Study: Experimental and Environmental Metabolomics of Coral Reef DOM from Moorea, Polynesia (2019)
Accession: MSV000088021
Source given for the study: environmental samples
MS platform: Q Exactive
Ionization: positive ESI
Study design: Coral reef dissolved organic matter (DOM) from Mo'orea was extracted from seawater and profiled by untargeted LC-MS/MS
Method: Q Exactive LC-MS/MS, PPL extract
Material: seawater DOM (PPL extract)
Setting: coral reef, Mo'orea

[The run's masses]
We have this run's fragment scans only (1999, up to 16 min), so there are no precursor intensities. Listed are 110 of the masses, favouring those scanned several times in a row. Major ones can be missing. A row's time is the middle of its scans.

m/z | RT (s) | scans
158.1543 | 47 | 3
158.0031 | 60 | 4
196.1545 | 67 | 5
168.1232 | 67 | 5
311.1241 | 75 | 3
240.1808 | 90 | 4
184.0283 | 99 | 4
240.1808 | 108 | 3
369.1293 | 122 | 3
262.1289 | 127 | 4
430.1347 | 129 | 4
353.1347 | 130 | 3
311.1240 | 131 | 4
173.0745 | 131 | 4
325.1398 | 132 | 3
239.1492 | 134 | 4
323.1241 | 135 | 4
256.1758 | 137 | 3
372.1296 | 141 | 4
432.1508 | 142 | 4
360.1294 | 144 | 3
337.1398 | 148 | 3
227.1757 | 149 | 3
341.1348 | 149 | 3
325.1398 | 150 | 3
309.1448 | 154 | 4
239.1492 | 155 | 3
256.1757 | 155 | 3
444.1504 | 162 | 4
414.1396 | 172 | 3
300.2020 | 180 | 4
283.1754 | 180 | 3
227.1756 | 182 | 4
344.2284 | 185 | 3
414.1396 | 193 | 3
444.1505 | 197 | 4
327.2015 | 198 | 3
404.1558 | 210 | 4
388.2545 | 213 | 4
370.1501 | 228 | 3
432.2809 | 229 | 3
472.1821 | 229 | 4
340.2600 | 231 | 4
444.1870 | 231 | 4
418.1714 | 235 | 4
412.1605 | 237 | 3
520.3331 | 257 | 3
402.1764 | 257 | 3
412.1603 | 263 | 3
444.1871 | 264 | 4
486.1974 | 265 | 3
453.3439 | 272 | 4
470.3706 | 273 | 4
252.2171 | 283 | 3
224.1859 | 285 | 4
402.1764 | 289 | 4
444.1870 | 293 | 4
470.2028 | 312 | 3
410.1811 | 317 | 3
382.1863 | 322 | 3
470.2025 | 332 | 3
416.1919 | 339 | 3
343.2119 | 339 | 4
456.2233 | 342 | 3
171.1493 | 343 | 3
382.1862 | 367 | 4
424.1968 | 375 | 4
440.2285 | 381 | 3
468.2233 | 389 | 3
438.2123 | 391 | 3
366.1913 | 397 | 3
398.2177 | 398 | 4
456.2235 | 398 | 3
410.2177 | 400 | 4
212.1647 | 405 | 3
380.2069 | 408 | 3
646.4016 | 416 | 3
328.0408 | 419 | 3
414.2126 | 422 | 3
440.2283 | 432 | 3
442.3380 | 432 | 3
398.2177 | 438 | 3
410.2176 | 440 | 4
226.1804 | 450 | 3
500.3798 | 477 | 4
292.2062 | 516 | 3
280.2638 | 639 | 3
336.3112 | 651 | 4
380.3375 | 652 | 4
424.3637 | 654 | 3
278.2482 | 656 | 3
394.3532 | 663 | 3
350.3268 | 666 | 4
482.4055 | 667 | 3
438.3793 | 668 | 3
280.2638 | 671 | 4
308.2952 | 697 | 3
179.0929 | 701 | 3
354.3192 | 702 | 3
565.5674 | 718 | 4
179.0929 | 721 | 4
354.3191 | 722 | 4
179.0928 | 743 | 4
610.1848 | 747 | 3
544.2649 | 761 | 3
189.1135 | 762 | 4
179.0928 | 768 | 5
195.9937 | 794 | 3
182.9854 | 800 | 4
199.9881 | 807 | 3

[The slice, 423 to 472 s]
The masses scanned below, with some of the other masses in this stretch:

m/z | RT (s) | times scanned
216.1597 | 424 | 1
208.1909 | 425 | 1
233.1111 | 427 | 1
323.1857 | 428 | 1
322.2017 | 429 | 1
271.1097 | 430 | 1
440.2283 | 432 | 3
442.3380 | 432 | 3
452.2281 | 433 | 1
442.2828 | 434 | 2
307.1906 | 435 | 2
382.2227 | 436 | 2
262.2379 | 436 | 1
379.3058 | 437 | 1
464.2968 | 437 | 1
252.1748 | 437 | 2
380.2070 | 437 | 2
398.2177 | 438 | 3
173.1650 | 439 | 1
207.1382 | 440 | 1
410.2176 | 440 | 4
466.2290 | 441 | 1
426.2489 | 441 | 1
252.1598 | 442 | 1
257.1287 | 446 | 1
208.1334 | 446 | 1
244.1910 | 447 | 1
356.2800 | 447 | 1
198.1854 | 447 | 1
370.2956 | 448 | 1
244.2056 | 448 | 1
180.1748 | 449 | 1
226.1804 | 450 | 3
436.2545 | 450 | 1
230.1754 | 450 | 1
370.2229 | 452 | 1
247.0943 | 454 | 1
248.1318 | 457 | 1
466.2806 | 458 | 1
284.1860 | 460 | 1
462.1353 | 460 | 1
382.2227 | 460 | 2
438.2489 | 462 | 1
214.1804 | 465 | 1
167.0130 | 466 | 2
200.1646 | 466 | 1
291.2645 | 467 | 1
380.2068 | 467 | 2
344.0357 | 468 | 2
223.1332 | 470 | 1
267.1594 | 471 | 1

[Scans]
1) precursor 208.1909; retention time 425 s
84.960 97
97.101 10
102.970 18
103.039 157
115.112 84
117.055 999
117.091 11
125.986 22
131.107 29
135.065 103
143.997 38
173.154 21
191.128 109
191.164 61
Ion C10H26NO3+, likely [M+NH4]+ of C10H22O3; structure open. Much of the strong signal is not assigned to this ion.

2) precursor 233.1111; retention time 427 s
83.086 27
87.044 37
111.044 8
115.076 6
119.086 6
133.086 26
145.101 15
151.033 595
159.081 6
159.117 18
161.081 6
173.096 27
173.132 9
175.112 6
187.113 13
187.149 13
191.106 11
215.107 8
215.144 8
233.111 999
Tentatively N-Cyclohexyl-1,3-benzothiazol-2-amine, c1ccc2sc(NC3CCCCC3)nc2c1 or a related isomer (C13H16N2S, [M+H]+). A better scan would help confirm this.
Annotated peaks: 233.111 C13H17N2S+ precursor; 151.033 C7H7N2S+ (C6H10 lost); 83.086 C6H11+
Candidates for C13H16N2S [M+H]+, with the chance of each: N-Cyclohexyl-1,3-benzothiazol-2-amine, c1ccc2sc(NC3CCCCC3)nc2c1 31%; 3-cyclohexyl-1H-benzimidazole-2-thione, S=c1[nH]c2ccccc2n1C1CCCCC1 3%; something else 66%

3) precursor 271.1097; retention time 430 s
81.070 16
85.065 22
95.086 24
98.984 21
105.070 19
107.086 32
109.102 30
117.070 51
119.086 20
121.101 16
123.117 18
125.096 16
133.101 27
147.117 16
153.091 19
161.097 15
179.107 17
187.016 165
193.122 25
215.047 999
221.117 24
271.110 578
Ion C13H20O4P+, likely [M+H]+ of C13H19O4P; structure open.
Annotated peaks: 271.110 C13H20O4P+ precursor; 215.047 C9H12O4P+ (C4H8 lost); 187.016 C7H8O4P+ (C6H12 lost); 117.070 C9H9+

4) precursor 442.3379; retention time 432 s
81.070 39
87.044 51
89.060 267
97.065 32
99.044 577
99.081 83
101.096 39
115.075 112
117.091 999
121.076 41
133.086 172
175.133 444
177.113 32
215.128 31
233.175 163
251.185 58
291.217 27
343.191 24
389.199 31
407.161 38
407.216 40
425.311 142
Tentatively PPG (7), CC(O)COC(C)COC(C)COC(C)COC(C)COC(C)COC(C)CO or a related isomer (C21H44O8, [M+NH4]+).
Annotated peaks: 425.311 C21H45O8+ (NH3 lost); 251.185 C12H27O5+; 233.175 C12H25O4+; 175.133 C9H19O3+; 133.086 C6H13O3+; 117.091 C6H13O2+; 115.075 C6H11O2+; 99.081 C6H11O+; 99.044 C5H7O2+; 89.060 C4H9O2+; 87.044 C4H7O2+
Candidates for C21H44O8 [M+NH4]+, with the chance of each: PPG (7), CC(O)COC(C)COC(C)COC(C)COC(C)COC(C)COC(C)CO 8%; OCCCOCCCOCCCOCCCOCCCOCCCOCCCO 3%; something else 89%

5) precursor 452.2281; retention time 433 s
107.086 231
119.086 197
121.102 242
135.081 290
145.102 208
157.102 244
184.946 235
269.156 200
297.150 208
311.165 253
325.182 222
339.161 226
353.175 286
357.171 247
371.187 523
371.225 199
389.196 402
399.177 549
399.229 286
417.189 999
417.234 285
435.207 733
Ion C23H34NO8+, likely [M+NH4]+ of C23H30O8; structure open.
Annotated peaks: 389.196 C22H29O6+ (CH5NO2 lost); 371.187 C22H27O5+; 357.171 C21H25O5+; 353.175 C22H25O4+; 311.165 C20H23O3+; 157.102 C12H13+; 145.102 C11H13+; 135.081 C9H11O+; 121.102 C9H13+; 119.086 C9H11+; 107.086 C8H11+

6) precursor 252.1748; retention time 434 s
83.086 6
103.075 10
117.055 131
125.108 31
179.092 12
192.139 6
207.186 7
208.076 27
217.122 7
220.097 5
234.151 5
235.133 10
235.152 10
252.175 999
Fragments with one fitting formula: 103.075 C5H11O2+.

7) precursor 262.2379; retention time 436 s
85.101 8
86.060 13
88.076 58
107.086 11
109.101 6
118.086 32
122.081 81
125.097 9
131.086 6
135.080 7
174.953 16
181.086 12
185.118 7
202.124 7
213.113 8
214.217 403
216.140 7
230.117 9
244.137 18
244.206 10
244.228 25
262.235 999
Ranked ion formulas (unconfirmed): C14H32NO3+ 0.90. Under C14H32NO3+: assigned product ions: 244.228 C14H30NO2+, 214.217 C13H28NO+, 122.081 C4H12NO3+, 118.086 C5H12NO2+, 88.076 C4H10NO+.

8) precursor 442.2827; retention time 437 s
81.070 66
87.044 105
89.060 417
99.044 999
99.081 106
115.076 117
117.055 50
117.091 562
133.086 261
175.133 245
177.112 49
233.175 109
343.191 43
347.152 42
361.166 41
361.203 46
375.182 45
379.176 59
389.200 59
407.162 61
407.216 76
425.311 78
Fragments with one fitting formula: 133.086 C6H13O3+, 117.091 C6H13O2+, 115.076 C6H11O2+, 99.081 C6H11O+, 99.044 C5H7O2+, 89.060 C4H9O2+, 87.044 C4H7O2+, 81.070 C6H9+. Possible markers: 133.086 (polyethylene glycol unit), 89.060 (polyethylene glycol unit).

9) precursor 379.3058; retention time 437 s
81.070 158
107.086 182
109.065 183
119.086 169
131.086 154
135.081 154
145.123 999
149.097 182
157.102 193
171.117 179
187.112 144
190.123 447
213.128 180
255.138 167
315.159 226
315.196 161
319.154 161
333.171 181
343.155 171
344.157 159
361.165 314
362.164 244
Tentative composition C20H43O6+. This spectrum alone may not be enough to confirm it.
Annotated peaks: 171.117 C13H15+; 157.102 C12H13+; 149.097 C10H13O+; 145.123 C8H17O2+; 135.081 C9H11O+; 131.086 C10H11+; 119.086 C9H11+; 109.065 C7H9O+; 107.086 C8H11+; 81.070 C6H9+

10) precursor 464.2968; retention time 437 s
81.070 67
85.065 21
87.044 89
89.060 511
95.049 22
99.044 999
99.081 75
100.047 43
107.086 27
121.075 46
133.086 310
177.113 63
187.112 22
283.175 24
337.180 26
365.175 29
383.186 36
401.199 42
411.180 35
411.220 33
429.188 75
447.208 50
Fragments with one fitting formula: 133.086 C6H13O3+, 99.081 C6H11O+, 99.044 C5H7O2+, 89.060 C4H9O2+, 87.044 C4H7O2+, 81.070 C6H9+. Possible markers: 133.086 (polyethylene glycol unit), 89.060 (polyethylene glycol unit).

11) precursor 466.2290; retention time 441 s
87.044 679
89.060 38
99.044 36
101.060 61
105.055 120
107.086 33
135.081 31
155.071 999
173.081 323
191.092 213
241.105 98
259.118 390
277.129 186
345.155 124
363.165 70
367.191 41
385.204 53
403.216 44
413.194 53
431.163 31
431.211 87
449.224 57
Likely CC(O)CC(=O)OC(C)CC(=O)OC(C)CC(=O)OC(C)CC(=O)OC(C)CC(=O)O (C20H32O11, [M+NH4]+). Class: Carboxylic acids and derivatives.
Annotated peaks: 363.165 C16H27O9+; 345.155 C16H25O8+; 277.129 C12H21O7+; 259.118 C12H19O6+; 191.092 C8H15O5+; 173.081 C8H13O4+; 155.071 C8H11O3+; 105.055 C4H9O3+; 101.060 C5H9O2+; 87.044 C4H7O2+
Candidates for C20H32O11 [M+NH4]+, with the chance of each: CC(O)CC(=O)OC(C)CC(=O)OC(C)CC(=O)OC(C)CC(=O)OC(C)CC(=O)O 72%; something else 28%

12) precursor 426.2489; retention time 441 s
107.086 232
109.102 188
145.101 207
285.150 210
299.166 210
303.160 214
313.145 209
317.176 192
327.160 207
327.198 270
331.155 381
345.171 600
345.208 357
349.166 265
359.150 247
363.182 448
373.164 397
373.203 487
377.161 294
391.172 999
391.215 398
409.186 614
Ion C22H36NO7+, likely [M+NH4]+ of C22H32O7; structure open.

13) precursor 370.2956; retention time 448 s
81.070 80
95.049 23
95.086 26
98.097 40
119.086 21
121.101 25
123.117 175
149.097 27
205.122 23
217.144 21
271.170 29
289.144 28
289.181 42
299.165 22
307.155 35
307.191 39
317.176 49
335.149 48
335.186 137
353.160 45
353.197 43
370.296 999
Tentative composition C21H40NO4+.

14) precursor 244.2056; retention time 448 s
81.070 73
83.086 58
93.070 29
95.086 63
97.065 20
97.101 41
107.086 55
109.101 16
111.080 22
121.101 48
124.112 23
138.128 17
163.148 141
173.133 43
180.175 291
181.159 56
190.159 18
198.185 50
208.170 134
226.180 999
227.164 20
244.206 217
Tentative composition C17H26N+. A better scan would help confirm this. Much of the strong signal is not assigned to this ion.

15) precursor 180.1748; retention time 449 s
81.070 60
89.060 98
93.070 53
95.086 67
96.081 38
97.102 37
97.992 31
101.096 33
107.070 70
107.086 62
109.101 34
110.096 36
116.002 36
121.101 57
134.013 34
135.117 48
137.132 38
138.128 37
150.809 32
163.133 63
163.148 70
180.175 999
The ion is C12H22N+. Possibly formed in the source.
Annotated peaks: 180.175 C12H22N+ precursor; 163.148 C12H19+ (NH3 lost); 138.128 C9H16N+ (C3H6 lost); 137.132 C10H17+ (C2H5N lost); 135.117 C10H15+ (C2H7N lost); 121.101 C9H13+ (C3H9N lost); 110.096 C7H12N+ (C5H10 lost); 109.101 C8H13+ (C4H9N lost); 107.086 C8H11+ (C4H11N lost); 97.102 C7H13+ (C5H9N lost); 96.081 C6H10N+ (C6H12 lost); 95.086 C7H11+ (C5H11N lost); 93.070 C7H9+ (C5H13N lost); 81.070 C6H9+ (C6H13N lost)

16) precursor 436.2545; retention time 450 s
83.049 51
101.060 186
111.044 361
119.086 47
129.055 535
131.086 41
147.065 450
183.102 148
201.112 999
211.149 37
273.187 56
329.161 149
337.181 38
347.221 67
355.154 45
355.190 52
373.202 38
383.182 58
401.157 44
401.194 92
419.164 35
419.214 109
Tentatively (AA-BD)2 linear, O=C(O)CCCCC(=O)OCCCCOC(=O)CCCCC(=O)OCCCCO (C20H34O9, [M+NH4]+). Class: Hydroxy acids and derivatives.
Annotated peaks: 201.112 C10H17O4+; 183.102 C10H15O3+; 147.065 C6H11O4+; 131.086 C10H11+; 129.055 C6H9O3+; 119.086 C9H11+; 111.044 C6H7O2+; 101.060 C5H9O2+; 83.049 C5H7O+
Candidates for C20H34O9 [M+NH4]+, with the chance of each: (AA-BD)2 linear, O=C(O)CCCCC(=O)OCCCCOC(=O)CCCCC(=O)OCCCCO 60%; something else 40%

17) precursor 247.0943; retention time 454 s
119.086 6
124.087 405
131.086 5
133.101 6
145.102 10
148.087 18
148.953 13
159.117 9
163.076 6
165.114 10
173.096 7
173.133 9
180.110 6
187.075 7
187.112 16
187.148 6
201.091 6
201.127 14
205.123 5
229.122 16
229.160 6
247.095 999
Tentative composition C12H16NaO4+. A better scan would help confirm this.

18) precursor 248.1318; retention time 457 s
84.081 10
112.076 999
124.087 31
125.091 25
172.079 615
Ranked ion formulas (unconfirmed): C11H22NO3S+ 0.73. The first would be C11H21NO3S as [M+H]+. Under C11H22NO3S+: assigned ions: 172.079 C8H14NOS+, 112.076 C6H10NO+.

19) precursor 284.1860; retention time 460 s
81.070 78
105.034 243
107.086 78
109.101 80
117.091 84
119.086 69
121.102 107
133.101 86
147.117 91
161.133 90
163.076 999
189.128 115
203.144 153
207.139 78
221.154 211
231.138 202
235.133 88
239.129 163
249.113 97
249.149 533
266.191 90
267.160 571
Ion C15H26NO4+, likely [M+NH4]+ of C15H22O4; structure open.
Annotated peaks: 267.160 C15H23O4+ (NH3 lost); 249.149 C15H21O3+ (H2O + NH3 lost); 239.129 C13H19O4+ (C2H7N lost); 235.133 C14H19O3+; 231.138 C15H19O2+ (2 H2O + NH3 lost); 221.154 C14H21O2+ (CH5NO2 lost); 207.139 C13H19O2+ (C2H7NO2 lost); 203.144 C14H19O+; 189.128 C13H17O+; 161.133 C12H17+; 147.117 C11H15+; 133.101 C10H13+; 121.102 C9H13+; 119.086 C9H11+; 117.091 C6H13O2+; 109.101 C8H13+; 107.086 C8H11+; 105.034 C7H5O+; 81.070 C6H9+

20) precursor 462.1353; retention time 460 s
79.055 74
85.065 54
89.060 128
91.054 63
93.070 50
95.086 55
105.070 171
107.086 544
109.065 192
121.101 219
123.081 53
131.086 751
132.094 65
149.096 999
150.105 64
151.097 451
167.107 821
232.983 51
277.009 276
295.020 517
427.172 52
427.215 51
Fragments with one fitting formula: 167.107 C10H15O2+, 151.097 C6H15O4+, 149.096 C10H13O+, 131.086 C10H11+, 123.081 C8H11O+, 121.101 C9H13+, 109.065 C7H9O+, 107.086 C8H11+, 105.070 C8H9+, 95.086 C7H11+, 93.070 C7H9+, 91.054 C7H7+, 89.060 C4H9O2+, 85.065 C5H9O+, 79.055 C6H7+.

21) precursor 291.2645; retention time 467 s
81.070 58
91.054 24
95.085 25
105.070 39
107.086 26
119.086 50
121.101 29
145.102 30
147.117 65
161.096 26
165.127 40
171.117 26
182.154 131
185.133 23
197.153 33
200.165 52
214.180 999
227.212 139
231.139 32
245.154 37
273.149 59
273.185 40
Fragments with one fitting formula: 81.070 C6H9+. Ranked ion formulas (unconfirmed): C15H35N2O3+ 0.24.

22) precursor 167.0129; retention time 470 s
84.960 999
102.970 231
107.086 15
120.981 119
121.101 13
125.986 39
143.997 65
Reads as inorganic or metal-containing ion.

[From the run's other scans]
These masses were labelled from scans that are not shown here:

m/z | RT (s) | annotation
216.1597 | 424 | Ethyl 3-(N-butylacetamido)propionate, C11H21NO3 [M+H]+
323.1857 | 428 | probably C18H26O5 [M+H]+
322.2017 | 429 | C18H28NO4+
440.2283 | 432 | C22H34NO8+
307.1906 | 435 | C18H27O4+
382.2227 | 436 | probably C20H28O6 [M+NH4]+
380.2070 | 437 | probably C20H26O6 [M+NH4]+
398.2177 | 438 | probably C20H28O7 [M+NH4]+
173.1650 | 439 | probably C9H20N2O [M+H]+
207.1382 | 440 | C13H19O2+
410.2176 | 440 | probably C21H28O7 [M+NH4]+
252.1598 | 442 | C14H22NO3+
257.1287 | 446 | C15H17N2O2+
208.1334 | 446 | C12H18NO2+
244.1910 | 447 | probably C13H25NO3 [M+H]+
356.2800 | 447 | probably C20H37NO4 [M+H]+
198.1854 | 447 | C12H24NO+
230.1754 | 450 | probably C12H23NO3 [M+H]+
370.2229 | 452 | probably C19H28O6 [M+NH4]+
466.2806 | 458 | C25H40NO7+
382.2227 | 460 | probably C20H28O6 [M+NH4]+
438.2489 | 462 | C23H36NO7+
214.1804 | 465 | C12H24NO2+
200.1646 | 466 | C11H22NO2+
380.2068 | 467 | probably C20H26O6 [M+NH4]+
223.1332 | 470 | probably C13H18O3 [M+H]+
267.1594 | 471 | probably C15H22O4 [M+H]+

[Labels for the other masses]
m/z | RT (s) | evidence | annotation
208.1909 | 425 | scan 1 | probably C10H22O3 [M+NH4]+ (the spectrum may be mixed)
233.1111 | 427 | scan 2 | tentatively N-Cyclohexyl-1,3-benzothiazol-2-amine or an isomer, C13H16N2S [M+H]+, usually a lab contaminant
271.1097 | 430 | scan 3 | probably C13H19O4P [M+H]+
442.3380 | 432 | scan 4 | tentatively PPG (7) or an isomer, C21H44O8 [M+NH4]+, usually a lab contaminant
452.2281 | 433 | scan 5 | probably C23H30O8 [M+NH4]+
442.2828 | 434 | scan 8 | not assigned
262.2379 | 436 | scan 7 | not assigned
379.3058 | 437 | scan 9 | tentatively C20H43O6+
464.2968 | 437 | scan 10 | not assigned
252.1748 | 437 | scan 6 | not assigned
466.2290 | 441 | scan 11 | likely CC(O)CC(=O)OC(C)CC(=O)OC(C)CC(=O)OC(C)CC(=O)OC(C)CC(=O)O, C20H32O11 [M+NH4]+
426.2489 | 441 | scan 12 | probably C22H32O7 [M+NH4]+
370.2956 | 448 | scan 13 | tentatively C21H40NO4+
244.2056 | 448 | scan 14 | tentatively C17H26N+ (the spectrum may be mixed)
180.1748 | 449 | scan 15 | C12H22N+
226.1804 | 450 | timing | probably [M+H-H2O]+ of the molecule that gives 244.1910 (C13H25NO3)
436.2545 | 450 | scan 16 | tentatively (AA-BD)2 linear, C20H34O9 [M+NH4]+, usually a lab contaminant
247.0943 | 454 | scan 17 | tentatively C12H16NaO4+
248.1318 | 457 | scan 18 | not assigned
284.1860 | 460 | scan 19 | probably C15H22O4 [M+NH4]+
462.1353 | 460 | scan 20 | not assigned
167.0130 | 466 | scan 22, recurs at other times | probably an inorganic or metal-containing ion (perhaps background, or a peak's tail)
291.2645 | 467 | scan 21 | not assigned
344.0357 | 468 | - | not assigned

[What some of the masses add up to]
- At 447 s, 2 masses probably come from one molecule, C13H25NO3: 244.1910 [M+H]+ and 226.1804 [M+H-H2O]+.